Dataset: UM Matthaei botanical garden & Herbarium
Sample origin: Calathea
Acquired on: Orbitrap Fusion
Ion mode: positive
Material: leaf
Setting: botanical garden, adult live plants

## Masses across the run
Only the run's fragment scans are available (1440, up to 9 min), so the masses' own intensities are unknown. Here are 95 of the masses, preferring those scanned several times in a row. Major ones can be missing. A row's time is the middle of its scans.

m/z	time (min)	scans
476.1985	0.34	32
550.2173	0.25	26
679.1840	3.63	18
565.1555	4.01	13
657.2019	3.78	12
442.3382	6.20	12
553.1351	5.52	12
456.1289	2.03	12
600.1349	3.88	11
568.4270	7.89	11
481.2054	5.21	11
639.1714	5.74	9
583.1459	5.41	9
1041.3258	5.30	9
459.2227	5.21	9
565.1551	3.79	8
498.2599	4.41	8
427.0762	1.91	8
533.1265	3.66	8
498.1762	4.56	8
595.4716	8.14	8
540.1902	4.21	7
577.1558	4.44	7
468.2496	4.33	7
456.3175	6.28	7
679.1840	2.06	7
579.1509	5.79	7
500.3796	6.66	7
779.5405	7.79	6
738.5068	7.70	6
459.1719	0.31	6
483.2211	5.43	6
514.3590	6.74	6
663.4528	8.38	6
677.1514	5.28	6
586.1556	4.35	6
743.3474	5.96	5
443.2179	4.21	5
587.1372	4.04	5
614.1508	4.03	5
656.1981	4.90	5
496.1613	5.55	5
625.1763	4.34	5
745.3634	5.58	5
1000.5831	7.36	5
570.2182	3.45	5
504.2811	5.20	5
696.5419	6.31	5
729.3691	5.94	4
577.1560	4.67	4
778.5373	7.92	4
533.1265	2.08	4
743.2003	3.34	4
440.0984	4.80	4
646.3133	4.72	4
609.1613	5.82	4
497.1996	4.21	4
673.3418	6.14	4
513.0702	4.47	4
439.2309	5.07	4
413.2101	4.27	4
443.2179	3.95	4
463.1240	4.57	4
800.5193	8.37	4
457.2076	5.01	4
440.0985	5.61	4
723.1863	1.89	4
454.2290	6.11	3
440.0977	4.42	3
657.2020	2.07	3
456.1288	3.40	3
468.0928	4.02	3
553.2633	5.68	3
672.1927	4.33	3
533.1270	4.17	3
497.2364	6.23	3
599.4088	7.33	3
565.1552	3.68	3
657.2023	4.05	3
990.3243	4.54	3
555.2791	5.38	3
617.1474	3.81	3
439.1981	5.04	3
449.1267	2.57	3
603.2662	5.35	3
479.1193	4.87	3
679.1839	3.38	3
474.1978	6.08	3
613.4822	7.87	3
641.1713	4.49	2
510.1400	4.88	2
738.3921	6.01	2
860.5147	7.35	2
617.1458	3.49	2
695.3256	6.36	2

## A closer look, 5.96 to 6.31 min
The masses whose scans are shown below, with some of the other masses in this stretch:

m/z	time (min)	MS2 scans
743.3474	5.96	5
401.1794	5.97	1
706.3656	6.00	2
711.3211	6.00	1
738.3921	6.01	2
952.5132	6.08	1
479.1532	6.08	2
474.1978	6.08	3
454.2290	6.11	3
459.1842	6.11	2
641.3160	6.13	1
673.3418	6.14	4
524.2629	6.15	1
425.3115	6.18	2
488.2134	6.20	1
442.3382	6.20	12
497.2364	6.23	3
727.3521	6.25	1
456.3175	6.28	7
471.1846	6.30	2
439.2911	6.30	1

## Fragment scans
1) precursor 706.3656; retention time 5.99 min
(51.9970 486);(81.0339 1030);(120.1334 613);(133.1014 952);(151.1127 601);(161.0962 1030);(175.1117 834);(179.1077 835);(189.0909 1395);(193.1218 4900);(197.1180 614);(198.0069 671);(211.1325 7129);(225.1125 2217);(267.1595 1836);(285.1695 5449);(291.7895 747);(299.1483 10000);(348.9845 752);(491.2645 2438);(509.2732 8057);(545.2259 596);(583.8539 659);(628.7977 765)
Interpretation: A weak lead: MGDG 24:5;O5, C33H52O15, [M+NH4]+.
Fragment ions: 545.2259 C25H37O13+; 509.2732 C27H41O9+; 299.1483 C15H23O6+; 285.1695 C15H25O5+; 267.1595 C15H23O4+; 225.1125 C12H17O4+; 211.1325 C12H19O3+; 197.1180 C11H17O3+; 193.1218 C12H17O2+; 189.0909 C12H13O2+; 179.1077 C11H15O2+; 175.1117 C12H15O+; 161.0962 C11H13O+; 151.1127 C10H15O+; 133.1014 C10H13+; 81.0339 C5H5O+

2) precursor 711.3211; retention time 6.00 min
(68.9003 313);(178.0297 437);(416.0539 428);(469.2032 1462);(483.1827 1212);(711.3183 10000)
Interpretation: Comes out with scan 1, and together they fit one molecule, C33H52O15, as [M+NH4]+ there and [M+Na]+ here. A weak lead: MGDG 24:5;O5, C33H52O15, [M+Na]+. This ion alone may not settle the call.
Fragment ions: 711.3183 precursor; 483.1827 C21H32NaO11+; 469.2032 C21H34NaO10+

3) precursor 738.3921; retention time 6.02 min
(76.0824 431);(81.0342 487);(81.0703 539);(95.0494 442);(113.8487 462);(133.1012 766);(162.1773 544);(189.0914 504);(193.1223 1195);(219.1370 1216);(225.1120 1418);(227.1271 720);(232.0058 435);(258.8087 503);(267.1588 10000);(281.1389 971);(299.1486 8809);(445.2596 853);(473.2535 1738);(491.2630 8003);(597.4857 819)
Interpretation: Low-mass fragments fit 133.1012 C10H13+, 81.0703 C6H9+.

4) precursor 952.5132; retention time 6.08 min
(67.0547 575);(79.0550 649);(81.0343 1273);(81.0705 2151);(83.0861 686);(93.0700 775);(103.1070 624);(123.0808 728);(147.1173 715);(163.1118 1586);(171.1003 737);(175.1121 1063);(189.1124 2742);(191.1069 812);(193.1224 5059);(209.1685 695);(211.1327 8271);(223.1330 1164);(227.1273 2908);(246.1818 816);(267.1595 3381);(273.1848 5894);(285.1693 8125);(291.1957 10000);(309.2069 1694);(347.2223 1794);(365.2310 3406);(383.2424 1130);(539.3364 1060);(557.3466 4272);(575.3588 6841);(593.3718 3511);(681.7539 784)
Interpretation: Ion formula probably C45H78NO20+. Likely class: Steroids and steroid derivatives.
Fragment ions: 593.3718 C33H53O9+; 575.3588 C33H51O8+; 383.2424 C21H35O6+; 365.2310 C21H33O5+; 347.2223 C21H31O4+; 309.2069 C18H29O4+; 291.1957 C18H27O3+; 285.1693 C15H25O5+; 273.1848 C18H25O2+; 267.1595 C15H23O4+; 227.1273 C12H19O4+; 223.1330 C13H19O3+; 211.1327 C12H19O3+; 193.1224 C12H17O2+; 191.1069 C12H15O2+; 189.1124 C9H17O4+; 175.1121 C12H15O+; 163.1118 C11H15O+; 147.1173 C11H15+; 123.0808 C8H11O+; 93.0700 C7H9+; 83.0861 C6H11+; 81.0705 C6H9+; 81.0343 C5H5O+; 79.0550 C6H7+; 67.0547 C5H7+

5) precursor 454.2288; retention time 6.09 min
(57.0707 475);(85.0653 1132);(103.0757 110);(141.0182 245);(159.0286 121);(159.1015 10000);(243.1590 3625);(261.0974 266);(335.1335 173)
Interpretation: Likely formula C19H32O11 ([M+NH4]+, ion C19H36NO11+).
Fragment ions: 243.1590 C13H23O4+; 159.1015 C8H15O3+; 85.0653 C5H9O+; 57.0707 C4H9+

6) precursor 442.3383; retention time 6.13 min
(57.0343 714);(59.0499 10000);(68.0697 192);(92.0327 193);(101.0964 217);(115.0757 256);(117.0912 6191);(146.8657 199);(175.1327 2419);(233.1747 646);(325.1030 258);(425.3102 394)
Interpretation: [M+NH4]+ of C21H44O8, probably PPG (7), CC(O)COC(C)COC(C)COC(C)COC(C)COC(C)COC(C)CO. Likely class: Organooxygen compounds.
Fragment ions: 233.1747 C12H25O4+; 175.1327 C9H19O3+; 117.0912 C6H13O2+; 59.0499 C3H7O+; 57.0343 C3H5O+
Candidates for C21H44O8 [M+NH4]+, with the chance of each: PPG (7), CC(O)COC(C)COC(C)COC(C)COC(C)COC(C)COC(C)CO, p=86%; CC(O)COCC(C)OCC(C)OCC(C)OCC(C)OCC(C)OCC(C)O, p=3%; something else, p=11%

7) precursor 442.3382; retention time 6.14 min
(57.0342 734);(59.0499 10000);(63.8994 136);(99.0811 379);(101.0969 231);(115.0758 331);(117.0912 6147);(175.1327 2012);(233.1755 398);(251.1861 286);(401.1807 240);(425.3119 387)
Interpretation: [M+NH4]+ of C21H44O8, probably PPG (7), CC(O)COC(C)COC(C)COC(C)COC(C)COC(C)COC(C)CO. Likely class: Organooxygen compounds.
Fragment ions: 175.1327 C9H19O3+; 117.0912 C6H13O2+; 59.0499 C3H7O+; 57.0342 C3H5O+
Candidates for C21H44O8 [M+NH4]+, with the chance of each: PPG (7), CC(O)COC(C)COC(C)COC(C)COC(C)COC(C)COC(C)CO, p=86%; CC(O)COCC(C)OCC(C)OCC(C)OCC(C)OCC(C)OCC(C)O, p=3%; something else, p=11%

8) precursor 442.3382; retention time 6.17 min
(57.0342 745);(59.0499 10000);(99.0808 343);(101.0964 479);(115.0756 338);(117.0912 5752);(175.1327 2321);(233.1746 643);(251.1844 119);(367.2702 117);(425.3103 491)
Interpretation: [M+NH4]+ of C21H44O8, probably PPG (7), CC(O)COC(C)COC(C)COC(C)COC(C)COC(C)COC(C)CO. Likely class: Organooxygen compounds.
Fragment ions: 425.3103 C21H45O8+; 233.1746 C12H25O4+; 175.1327 C9H19O3+; 117.0912 C6H13O2+; 101.0964 C6H13O+; 59.0499 C3H7O+; 57.0342 C3H5O+
Candidates for C21H44O8 [M+NH4]+, with the chance of each: PPG (7), CC(O)COC(C)COC(C)COC(C)COC(C)COC(C)COC(C)CO, p=86%; CC(O)COCC(C)OCC(C)OCC(C)OCC(C)OCC(C)OCC(C)O, p=3%; something else, p=11%

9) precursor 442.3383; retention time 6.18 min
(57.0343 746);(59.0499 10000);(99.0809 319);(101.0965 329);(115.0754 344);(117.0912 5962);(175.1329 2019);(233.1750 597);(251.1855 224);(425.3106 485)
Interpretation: [M+NH4]+ of C21H44O8, probably PPG (7), CC(O)COC(C)COC(C)COC(C)COC(C)COC(C)COC(C)CO. Likely class: Organooxygen compounds.
Fragment ions: 425.3106 C21H45O8+; 233.1750 C12H25O4+; 175.1329 C9H19O3+; 117.0912 C6H13O2+; 59.0499 C3H7O+; 57.0343 C3H5O+
Candidates for C21H44O8 [M+NH4]+, with the chance of each: PPG (7), CC(O)COC(C)COC(C)COC(C)COC(C)COC(C)COC(C)CO, p=86%; CC(O)COCC(C)OCC(C)OCC(C)OCC(C)OCC(C)OCC(C)O, p=3%; something else, p=11%

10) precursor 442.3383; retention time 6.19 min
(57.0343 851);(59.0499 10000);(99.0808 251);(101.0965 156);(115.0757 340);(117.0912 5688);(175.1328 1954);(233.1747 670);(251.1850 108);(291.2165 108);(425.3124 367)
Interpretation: [M+NH4]+ of C21H44O8, probably PPG (7), CC(O)COC(C)COC(C)COC(C)COC(C)COC(C)COC(C)CO. Likely class: Organooxygen compounds.
Fragment ions: 233.1747 C12H25O4+; 175.1328 C9H19O3+; 117.0912 C6H13O2+; 59.0499 C3H7O+; 57.0343 C3H5O+
Candidates for C21H44O8 [M+NH4]+, with the chance of each: PPG (7), CC(O)COC(C)COC(C)COC(C)COC(C)COC(C)COC(C)CO, p=86%; CC(O)COCC(C)OCC(C)OCC(C)OCC(C)OCC(C)OCC(C)O, p=3%; something else, p=11%

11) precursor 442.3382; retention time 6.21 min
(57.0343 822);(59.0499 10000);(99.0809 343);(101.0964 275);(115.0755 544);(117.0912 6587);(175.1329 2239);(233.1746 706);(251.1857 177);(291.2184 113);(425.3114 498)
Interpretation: [M+NH4]+ of C21H44O8, probably PPG (7), CC(O)COC(C)COC(C)COC(C)COC(C)COC(C)COC(C)CO. Likely class: Organooxygen compounds.
Fragment ions: 425.3114 C21H45O8+; 233.1746 C12H25O4+; 175.1329 C9H19O3+; 117.0912 C6H13O2+; 115.0755 C6H11O2+; 59.0499 C3H7O+; 57.0343 C3H5O+
Candidates for C21H44O8 [M+NH4]+, with the chance of each: PPG (7), CC(O)COC(C)COC(C)COC(C)COC(C)COC(C)COC(C)CO, p=86%; CC(O)COCC(C)OCC(C)OCC(C)OCC(C)OCC(C)OCC(C)O, p=3%; something else, p=11%

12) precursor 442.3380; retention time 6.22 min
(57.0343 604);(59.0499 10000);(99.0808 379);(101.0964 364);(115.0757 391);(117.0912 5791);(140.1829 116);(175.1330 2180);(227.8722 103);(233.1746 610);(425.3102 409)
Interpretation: [M+NH4]+ of C21H44O8, probably PPG (7), CC(O)COC(C)COC(C)COC(C)COC(C)COC(C)COC(C)CO. Likely class: Organooxygen compounds.
Fragment ions: 425.3102 C21H45O8+; 233.1746 C12H25O4+; 175.1330 C9H19O3+; 117.0912 C6H13O2+; 59.0499 C3H7O+; 57.0343 C3H5O+
Candidates for C21H44O8 [M+NH4]+, with the chance of each: PPG (7), CC(O)COC(C)COC(C)COC(C)COC(C)COC(C)COC(C)CO, p=86%; CC(O)COCC(C)OCC(C)OCC(C)OCC(C)OCC(C)OCC(C)O, p=3%; something else, p=11%

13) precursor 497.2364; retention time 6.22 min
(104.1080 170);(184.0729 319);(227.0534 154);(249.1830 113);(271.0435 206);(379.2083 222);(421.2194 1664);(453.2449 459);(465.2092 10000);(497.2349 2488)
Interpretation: Ion formula probably C23H38NaO10+. This ion alone may not settle the call.
Fragment ions: 497.2349 precursor; 465.2092 C22H34NaO9+; 453.2449 C22H38NaO8+; 421.2194 C21H34NaO7+

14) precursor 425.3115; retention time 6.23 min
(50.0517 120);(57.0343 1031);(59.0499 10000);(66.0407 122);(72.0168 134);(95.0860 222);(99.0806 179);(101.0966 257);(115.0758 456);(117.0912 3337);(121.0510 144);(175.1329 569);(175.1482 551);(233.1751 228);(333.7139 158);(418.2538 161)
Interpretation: Elutes with scan 6, and the two masses fit one molecule, C21H44O8, as [M+NH4]+ there and [M+H]+ here. C21H44O8, seen as [M+H]+. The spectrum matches PPG (7), CC(O)COC(C)COC(C)COC(C)COC(C)COC(C)COC(C)CO (MSI level 2). Compound class: Organic oxygen compounds / Organooxygen compounds.
Fragment ions: 233.1751 C12H25O4+; 175.1329 C9H19O3+; 117.0912 C6H13O2+; 115.0758 C6H11O2+; 99.0806 C6H11O+; 59.0499 C3H7O+; 57.0343 C3H5O+

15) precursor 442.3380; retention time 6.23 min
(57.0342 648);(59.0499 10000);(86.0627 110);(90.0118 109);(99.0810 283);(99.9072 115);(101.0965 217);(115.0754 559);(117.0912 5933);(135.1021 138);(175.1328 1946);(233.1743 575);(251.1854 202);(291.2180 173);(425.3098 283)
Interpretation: [M+NH4]+ of C21H44O8, probably PPG (7), CC(O)COC(C)COC(C)COC(C)COC(C)COC(C)COC(C)CO. Likely class: Organooxygen compounds.
Fragment ions: 233.1743 C12H25O4+; 175.1328 C9H19O3+; 117.0912 C6H13O2+; 115.0754 C6H11O2+; 59.0499 C3H7O+; 57.0342 C3H5O+
Candidates for C21H44O8 [M+NH4]+, with the chance of each: PPG (7), CC(O)COC(C)COC(C)COC(C)COC(C)COC(C)COC(C)CO, p=86%; CC(O)COCC(C)OCC(C)OCC(C)OCC(C)OCC(C)OCC(C)O, p=3%; something else, p=11%

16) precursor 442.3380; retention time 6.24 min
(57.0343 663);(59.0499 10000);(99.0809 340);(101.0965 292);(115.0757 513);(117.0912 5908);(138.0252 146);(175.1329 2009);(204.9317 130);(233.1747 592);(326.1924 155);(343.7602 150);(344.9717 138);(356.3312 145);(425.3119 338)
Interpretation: [M+NH4]+ of C21H44O8, probably PPG (7), CC(O)COC(C)COC(C)COC(C)COC(C)COC(C)COC(C)CO. Likely class: Organooxygen compounds.
Fragment ions: 233.1747 C12H25O4+; 175.1329 C9H19O3+; 117.0912 C6H13O2+; 115.0757 C6H11O2+; 59.0499 C3H7O+; 57.0343 C3H5O+
Candidates for C21H44O8 [M+NH4]+, with the chance of each: PPG (7), CC(O)COC(C)COC(C)COC(C)COC(C)COC(C)COC(C)CO, p=86%; CC(O)COCC(C)OCC(C)OCC(C)OCC(C)OCC(C)OCC(C)O, p=3%; something else, p=11%

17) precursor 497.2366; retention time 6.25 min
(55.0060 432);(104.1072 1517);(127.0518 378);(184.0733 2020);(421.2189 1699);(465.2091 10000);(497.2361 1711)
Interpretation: Losses from the precursor: CH4O to 465.2091. Low-mass fragments fit 104.1072 C5H14NO+.

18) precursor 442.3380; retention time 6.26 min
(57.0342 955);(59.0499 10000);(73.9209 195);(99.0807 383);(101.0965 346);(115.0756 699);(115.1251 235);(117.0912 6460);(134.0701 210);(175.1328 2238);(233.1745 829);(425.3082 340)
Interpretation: [M+NH4]+ of C21H44O8, probably PPG (7), CC(O)COC(C)COC(C)COC(C)COC(C)COC(C)COC(C)CO. Likely class: Organooxygen compounds.
Fragment ions: 233.1745 C12H25O4+; 175.1328 C9H19O3+; 117.0912 C6H13O2+; 115.0756 C6H11O2+; 59.0499 C3H7O+; 57.0342 C3H5O+
Candidates for C21H44O8 [M+NH4]+, with the chance of each: PPG (7), CC(O)COC(C)COC(C)COC(C)COC(C)COC(C)COC(C)CO, p=86%; CC(O)COCC(C)OCC(C)OCC(C)OCC(C)OCC(C)OCC(C)O, p=3%; something else, p=11%

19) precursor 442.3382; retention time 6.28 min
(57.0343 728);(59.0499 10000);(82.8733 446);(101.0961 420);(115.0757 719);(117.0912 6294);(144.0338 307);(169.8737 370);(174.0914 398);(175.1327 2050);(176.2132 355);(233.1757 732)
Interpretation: [M+NH4]+ of C21H44O8, probably PPG (7), CC(O)COC(C)COC(C)COC(C)COC(C)COC(C)COC(C)CO. Likely class: Organooxygen compounds.
Fragment ions: 233.1757 C12H25O4+; 175.1327 C9H19O3+; 117.0912 C6H13O2+; 115.0757 C6H11O2+; 101.0961 C6H13O+; 59.0499 C3H7O+; 57.0343 C3H5O+
Candidates for C21H44O8 [M+NH4]+, with the chance of each: PPG (7), CC(O)COC(C)COC(C)COC(C)COC(C)COC(C)COC(C)CO, p=85%; CC(O)COCC(C)OCC(C)OCC(C)OCC(C)OCC(C)OCC(C)O, p=3%; something else, p=12%

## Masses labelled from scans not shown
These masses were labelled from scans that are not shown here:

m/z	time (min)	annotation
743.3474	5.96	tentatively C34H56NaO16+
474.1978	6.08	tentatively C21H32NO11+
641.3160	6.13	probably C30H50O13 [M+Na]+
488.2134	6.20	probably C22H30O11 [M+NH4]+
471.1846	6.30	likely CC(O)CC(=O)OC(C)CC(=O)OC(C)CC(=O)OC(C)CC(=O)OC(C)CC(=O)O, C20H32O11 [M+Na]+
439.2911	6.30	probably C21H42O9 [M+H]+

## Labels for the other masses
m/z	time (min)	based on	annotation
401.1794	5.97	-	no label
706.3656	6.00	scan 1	tentatively MGDG 24:5;O5, C33H52O15 [M+NH4]+
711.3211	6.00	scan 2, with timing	probably [M+Na]+ of the molecule that gives 706.3656 (tentatively MGDG 24:5;O5)
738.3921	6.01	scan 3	no label
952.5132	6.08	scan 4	tentatively C45H78NO20+
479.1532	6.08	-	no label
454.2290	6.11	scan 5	probably C19H32O11 [M+NH4]+
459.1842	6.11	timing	probably [M+Na]+ of the molecule that gives 454.2290 (C19H32O11)
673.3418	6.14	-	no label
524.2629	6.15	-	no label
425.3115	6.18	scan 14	putatively PPG (7), C21H44O8 [M+H]+, usually a lab contaminant
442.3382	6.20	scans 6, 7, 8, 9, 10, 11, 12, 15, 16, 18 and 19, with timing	probably [M+NH4]+ of the molecule that gives 425.3115 (putatively PPG (7)), usually a lab contaminant
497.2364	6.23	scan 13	tentatively C23H38NaO10+
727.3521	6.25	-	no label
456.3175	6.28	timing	probably [M+NH4]+ of the molecule that gives 439.2911 (C21H42O9)

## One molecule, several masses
- At 6.00 min, 2 masses probably come from one molecule, tentatively MGDG 24:5;O5 (C33H52O15): 706.3656 [M+NH4]+ and 711.3211 [M+Na]+.
- At 6.11 min, 2 masses probably come from one molecule, C19H32O11: 454.2290 [M+NH4]+ and 459.1842 [M+Na]+.
- At 6.18 min, 2 masses probably come from one molecule, putatively PPG (7) (C21H44O8), usually a lab contaminant: 425.3115 [M+H]+ and 442.3382 [M+NH4]+.
- At 6.30 min, 2 masses probably come from one molecule, C21H42O9: 439.2911 [M+H]+ and 456.3175 [M+NH4]+.